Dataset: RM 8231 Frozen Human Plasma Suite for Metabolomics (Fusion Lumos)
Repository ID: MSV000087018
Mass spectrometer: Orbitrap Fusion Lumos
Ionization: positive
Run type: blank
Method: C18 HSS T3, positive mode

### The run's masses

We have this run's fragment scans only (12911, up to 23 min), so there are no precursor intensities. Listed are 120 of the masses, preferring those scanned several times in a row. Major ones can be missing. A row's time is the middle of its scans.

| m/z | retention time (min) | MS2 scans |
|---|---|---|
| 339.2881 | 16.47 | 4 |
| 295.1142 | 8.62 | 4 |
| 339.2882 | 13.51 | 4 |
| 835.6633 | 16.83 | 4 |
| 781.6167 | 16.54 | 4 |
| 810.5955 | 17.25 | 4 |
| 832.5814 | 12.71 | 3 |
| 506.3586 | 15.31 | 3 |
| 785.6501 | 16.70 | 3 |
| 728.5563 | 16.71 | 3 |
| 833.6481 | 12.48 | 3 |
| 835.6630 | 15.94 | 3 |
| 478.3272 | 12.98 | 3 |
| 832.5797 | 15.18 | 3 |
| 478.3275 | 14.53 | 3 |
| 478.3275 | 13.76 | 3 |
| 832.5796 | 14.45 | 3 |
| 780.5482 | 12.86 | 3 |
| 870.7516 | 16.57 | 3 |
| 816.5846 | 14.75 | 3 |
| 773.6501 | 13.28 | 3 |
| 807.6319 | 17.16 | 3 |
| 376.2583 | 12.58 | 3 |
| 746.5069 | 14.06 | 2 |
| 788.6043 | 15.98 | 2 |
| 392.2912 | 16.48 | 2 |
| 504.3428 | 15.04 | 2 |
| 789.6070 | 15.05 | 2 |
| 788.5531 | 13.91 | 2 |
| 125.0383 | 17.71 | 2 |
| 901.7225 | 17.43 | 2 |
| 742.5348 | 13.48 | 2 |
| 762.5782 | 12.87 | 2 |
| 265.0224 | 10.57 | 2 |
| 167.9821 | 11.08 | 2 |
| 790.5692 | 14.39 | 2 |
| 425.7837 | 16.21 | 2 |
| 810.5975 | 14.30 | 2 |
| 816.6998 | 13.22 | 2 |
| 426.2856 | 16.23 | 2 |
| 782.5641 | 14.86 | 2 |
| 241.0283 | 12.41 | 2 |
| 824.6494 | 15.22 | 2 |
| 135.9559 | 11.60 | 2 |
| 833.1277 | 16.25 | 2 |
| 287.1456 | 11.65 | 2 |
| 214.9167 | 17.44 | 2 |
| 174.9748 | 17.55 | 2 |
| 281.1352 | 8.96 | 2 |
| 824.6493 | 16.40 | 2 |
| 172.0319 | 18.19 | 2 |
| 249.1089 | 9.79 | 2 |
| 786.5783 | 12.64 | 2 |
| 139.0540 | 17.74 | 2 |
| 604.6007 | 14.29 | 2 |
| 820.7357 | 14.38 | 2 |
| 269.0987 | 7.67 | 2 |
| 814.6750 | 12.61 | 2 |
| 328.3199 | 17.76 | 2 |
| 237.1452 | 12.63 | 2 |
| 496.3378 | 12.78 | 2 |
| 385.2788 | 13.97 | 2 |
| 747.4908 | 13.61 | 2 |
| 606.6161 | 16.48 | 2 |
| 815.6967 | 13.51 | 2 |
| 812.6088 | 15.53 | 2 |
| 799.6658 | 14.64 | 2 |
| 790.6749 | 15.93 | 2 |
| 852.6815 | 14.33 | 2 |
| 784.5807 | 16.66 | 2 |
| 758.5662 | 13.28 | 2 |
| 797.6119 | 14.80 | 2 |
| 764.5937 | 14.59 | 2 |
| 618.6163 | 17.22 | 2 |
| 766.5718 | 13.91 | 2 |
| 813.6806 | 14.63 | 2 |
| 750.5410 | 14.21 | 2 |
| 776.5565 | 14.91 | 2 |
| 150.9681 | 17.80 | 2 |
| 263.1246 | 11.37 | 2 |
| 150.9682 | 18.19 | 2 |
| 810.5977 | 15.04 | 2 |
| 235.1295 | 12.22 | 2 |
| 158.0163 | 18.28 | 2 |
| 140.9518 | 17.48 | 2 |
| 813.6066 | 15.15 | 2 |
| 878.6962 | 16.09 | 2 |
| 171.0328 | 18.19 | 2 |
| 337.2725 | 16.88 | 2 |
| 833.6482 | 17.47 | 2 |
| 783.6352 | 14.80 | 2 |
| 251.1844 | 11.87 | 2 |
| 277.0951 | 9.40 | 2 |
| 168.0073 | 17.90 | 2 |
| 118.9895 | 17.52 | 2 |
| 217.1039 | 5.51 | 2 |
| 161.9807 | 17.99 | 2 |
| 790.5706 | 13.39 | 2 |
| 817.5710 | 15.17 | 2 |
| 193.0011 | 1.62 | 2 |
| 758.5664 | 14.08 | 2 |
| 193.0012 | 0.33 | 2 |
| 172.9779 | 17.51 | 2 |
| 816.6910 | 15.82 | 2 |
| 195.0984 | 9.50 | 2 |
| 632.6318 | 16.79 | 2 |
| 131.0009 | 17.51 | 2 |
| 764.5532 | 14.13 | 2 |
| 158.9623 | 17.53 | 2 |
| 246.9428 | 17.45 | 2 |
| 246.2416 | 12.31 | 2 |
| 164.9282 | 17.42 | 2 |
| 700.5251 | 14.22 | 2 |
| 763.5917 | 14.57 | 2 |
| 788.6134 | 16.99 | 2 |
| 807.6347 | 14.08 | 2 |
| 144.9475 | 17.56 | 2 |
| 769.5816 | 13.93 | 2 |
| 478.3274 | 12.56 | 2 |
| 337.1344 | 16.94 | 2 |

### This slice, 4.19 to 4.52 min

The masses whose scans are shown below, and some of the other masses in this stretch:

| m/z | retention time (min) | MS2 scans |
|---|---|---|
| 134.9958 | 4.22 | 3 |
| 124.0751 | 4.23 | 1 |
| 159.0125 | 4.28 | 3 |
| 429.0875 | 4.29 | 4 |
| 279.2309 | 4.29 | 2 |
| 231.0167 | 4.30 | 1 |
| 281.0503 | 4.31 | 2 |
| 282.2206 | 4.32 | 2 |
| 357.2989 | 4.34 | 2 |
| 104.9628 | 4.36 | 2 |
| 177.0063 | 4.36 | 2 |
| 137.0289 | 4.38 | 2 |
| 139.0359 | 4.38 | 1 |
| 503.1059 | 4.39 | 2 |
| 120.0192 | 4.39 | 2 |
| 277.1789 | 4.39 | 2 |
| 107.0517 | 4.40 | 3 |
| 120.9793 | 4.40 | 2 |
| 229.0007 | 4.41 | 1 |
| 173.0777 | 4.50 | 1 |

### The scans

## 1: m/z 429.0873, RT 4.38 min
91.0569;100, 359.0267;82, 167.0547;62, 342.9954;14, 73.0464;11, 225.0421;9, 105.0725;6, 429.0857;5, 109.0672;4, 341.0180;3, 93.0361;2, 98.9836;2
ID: Reads as siloxane background ion. (p = 0.95)

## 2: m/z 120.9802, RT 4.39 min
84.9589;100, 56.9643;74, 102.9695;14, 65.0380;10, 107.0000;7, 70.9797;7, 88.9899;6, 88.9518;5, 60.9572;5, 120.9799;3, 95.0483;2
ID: Probably not a sample metabolite as such: calcium adduct ion, CaCH5O4+. (p = 0.56)

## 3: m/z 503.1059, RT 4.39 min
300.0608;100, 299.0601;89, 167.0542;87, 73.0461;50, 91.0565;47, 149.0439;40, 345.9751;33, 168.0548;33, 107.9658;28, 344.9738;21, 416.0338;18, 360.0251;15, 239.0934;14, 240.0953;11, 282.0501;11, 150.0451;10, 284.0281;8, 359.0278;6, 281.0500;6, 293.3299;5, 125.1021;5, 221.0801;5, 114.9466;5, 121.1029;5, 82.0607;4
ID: Reads as siloxane background ion. (p = 0.95)

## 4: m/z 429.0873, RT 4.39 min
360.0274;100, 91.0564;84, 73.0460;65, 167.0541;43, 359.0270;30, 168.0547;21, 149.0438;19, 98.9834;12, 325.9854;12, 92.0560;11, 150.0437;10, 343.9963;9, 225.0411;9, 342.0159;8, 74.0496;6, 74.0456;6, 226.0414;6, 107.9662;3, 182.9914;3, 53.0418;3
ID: Reads as siloxane background ion. A better scan would help confirm this. (p = 0.93)

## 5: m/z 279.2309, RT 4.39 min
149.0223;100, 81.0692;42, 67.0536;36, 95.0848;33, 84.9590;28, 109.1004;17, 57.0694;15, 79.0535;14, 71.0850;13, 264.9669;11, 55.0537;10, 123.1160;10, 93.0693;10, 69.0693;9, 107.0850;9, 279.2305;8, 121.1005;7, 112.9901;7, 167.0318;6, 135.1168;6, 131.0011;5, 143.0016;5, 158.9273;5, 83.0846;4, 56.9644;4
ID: Ion formula C18H31O2+; adduct and structure open. (p = 1.00)

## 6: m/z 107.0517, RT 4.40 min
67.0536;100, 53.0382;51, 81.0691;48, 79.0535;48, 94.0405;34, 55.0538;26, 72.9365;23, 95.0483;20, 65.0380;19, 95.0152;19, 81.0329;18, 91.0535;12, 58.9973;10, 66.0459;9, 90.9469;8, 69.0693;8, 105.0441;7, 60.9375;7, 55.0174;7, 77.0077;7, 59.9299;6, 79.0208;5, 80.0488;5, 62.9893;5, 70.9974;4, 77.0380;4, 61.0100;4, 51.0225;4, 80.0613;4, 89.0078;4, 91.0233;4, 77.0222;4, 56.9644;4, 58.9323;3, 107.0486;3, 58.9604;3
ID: Best ion formula, uncertain: C4H11OS+. The call may need more than this one scan. Much of the strong signal is not assigned to this ion.

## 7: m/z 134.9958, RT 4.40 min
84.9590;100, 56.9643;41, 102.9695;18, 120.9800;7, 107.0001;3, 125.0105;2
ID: Probably not a sample metabolite as such: calcium adduct ion, CaC2H7O4+. (p = 0.78)

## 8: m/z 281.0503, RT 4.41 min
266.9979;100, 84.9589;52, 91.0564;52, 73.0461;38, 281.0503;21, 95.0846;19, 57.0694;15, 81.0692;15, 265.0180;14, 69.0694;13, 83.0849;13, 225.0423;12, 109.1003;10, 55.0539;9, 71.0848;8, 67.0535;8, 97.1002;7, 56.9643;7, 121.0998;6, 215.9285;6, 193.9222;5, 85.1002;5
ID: Reads as siloxane background ion. (p = 0.95)

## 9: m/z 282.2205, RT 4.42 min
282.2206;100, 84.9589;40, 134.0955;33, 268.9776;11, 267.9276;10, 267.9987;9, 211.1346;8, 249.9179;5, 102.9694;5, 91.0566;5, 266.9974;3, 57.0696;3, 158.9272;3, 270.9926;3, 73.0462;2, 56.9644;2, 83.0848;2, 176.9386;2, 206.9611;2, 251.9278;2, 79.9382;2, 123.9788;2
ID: Ion formula C20H28N+; adduct and structure open.

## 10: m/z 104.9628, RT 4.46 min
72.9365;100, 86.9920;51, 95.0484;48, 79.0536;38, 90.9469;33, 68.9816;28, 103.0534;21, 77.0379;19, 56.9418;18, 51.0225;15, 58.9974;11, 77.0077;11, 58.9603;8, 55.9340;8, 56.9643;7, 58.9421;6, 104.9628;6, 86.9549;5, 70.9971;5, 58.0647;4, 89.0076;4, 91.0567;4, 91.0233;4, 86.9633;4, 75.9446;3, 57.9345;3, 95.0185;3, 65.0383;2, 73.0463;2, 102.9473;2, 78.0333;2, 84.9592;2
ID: Precursor loses CH4O to 72.9365.

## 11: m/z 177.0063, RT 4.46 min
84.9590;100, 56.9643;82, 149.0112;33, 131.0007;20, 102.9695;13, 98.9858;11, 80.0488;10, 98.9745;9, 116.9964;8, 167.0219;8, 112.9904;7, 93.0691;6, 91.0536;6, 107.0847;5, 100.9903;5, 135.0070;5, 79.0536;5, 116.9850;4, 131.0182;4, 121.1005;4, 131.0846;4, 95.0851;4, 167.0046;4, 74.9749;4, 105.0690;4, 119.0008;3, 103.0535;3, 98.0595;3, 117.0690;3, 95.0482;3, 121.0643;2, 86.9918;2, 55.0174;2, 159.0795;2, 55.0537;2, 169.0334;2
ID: Probably not a sample metabolite as such: calcium adduct ion, CaC4H9O5+. (p = 0.90)

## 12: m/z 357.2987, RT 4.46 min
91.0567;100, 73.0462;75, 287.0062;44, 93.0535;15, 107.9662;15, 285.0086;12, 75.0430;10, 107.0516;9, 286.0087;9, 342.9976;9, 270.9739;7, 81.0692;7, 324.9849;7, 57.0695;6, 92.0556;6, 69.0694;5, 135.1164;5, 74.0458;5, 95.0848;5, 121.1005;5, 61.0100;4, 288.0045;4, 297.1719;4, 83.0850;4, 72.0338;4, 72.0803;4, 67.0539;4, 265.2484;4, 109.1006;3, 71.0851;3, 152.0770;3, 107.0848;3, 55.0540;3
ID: Best ion formula, uncertain: C21H41O4+. Much of the strong signal is not assigned to this ion.

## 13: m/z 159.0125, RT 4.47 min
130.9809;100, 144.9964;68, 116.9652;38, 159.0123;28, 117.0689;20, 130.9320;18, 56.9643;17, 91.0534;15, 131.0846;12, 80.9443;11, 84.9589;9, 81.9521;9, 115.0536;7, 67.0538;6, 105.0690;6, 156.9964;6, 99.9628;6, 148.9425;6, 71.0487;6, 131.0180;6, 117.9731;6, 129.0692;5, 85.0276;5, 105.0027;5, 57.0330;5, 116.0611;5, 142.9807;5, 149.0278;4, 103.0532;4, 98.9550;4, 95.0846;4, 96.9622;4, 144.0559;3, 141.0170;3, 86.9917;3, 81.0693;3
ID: Precursor loses C2H4 to 130.9809, C3H6 to 116.9652. By mass alone: 71.0487 C4H7O+, 67.0538 C5H7+.

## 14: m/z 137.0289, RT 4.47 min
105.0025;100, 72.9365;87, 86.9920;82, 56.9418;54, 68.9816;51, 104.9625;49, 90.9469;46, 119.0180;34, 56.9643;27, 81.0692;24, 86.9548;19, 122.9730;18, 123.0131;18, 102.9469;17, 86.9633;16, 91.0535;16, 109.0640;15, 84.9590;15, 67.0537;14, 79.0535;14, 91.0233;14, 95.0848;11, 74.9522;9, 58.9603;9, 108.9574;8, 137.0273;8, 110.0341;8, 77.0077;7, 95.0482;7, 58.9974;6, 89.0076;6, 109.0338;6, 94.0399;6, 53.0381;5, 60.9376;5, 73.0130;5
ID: Precursor loses H2O to 119.0180, CH4O to 105.0025, CH2O2 to 91.0233. By mass alone: 91.0535 C7H7+.

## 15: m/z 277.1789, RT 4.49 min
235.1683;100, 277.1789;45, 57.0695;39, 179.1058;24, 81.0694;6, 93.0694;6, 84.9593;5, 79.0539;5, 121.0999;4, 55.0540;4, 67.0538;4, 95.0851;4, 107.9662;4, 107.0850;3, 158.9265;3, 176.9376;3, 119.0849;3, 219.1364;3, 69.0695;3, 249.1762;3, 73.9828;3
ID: Precursor loses C2H2O to 235.1683. C17H25O3+; most likely C17H24O3 as [M+H]+. No structure assigned. (p = 0.79).
Ranked candidates for C17H24O3 [M+H]+:
(2,6-ditert-butyl-4-formylphenyl) acetate, CC(=O)Oc1c(C(C)(C)C)cc(C=O)cc1C(C)(C)C 0.29
(2,4-ditert-butyl-6-formylphenyl) acetate, CC(=O)Oc1c(C=O)cc(C(C)(C)C)cc1C(C)(C)C 0.05
(3,6-ditert-butyl-2-formylphenyl) acetate, CC(=O)Oc1c(C(C)(C)C)ccc(C(C)(C)C)c1C=O 0.03
CC(=O)OC=C1C=C(C(C)(C)C)C(=O)C(C(C)(C)C)=C1 0.03
other 0.60

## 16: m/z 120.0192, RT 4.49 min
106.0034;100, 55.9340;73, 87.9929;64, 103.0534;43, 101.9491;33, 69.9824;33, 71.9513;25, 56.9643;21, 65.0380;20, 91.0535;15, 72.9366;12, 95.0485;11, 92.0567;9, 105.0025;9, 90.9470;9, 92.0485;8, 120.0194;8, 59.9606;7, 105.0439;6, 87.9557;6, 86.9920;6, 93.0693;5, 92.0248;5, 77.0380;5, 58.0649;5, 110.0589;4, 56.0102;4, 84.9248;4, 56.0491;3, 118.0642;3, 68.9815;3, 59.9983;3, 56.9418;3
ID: Precursor loses CH4O to 87.9929. By mass alone: 65.0380 C5H5+.

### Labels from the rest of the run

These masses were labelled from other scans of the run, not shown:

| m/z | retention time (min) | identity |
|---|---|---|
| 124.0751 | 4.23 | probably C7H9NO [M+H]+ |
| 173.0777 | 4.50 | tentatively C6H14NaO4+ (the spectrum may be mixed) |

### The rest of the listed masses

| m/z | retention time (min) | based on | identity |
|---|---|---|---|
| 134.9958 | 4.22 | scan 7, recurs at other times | probably a calcium adduct ion (perhaps background, or a peak's tail) |
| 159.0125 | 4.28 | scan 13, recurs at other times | unknown (perhaps background, or a peak's tail) |
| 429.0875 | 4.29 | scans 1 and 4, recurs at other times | probably a siloxane background ion (perhaps background, or a peak's tail) |
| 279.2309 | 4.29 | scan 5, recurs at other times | C18H31O2+ (perhaps background, or a peak's tail) |
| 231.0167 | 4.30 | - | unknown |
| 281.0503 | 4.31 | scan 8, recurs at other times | probably a siloxane background ion (perhaps background, or a peak's tail) |
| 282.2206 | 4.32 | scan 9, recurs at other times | probably C20H28N+ (perhaps background, or a peak's tail) |
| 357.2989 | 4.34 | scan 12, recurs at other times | tentatively C21H41O4+ (the spectrum may be mixed) (perhaps background, or a peak's tail) |
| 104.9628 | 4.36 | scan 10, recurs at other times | unknown (perhaps background, or a peak's tail) |
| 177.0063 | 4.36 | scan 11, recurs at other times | probably a calcium adduct ion (perhaps background, or a peak's tail) |
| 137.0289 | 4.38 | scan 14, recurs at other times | unknown (perhaps background, or a peak's tail) |
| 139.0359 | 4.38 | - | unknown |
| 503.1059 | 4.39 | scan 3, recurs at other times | probably a siloxane background ion (perhaps background, or a peak's tail) |
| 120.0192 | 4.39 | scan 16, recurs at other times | unknown (perhaps background, or a peak's tail) |
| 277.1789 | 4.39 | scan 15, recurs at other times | probably C17H24O3 [M+H]+ (perhaps background, or a peak's tail) |
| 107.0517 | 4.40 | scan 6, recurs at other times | tentatively C4H11OS+ (the spectrum may be mixed) (perhaps background, or a peak's tail) |
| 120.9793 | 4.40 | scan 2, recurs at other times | probably a calcium adduct ion (perhaps background, or a peak's tail) |
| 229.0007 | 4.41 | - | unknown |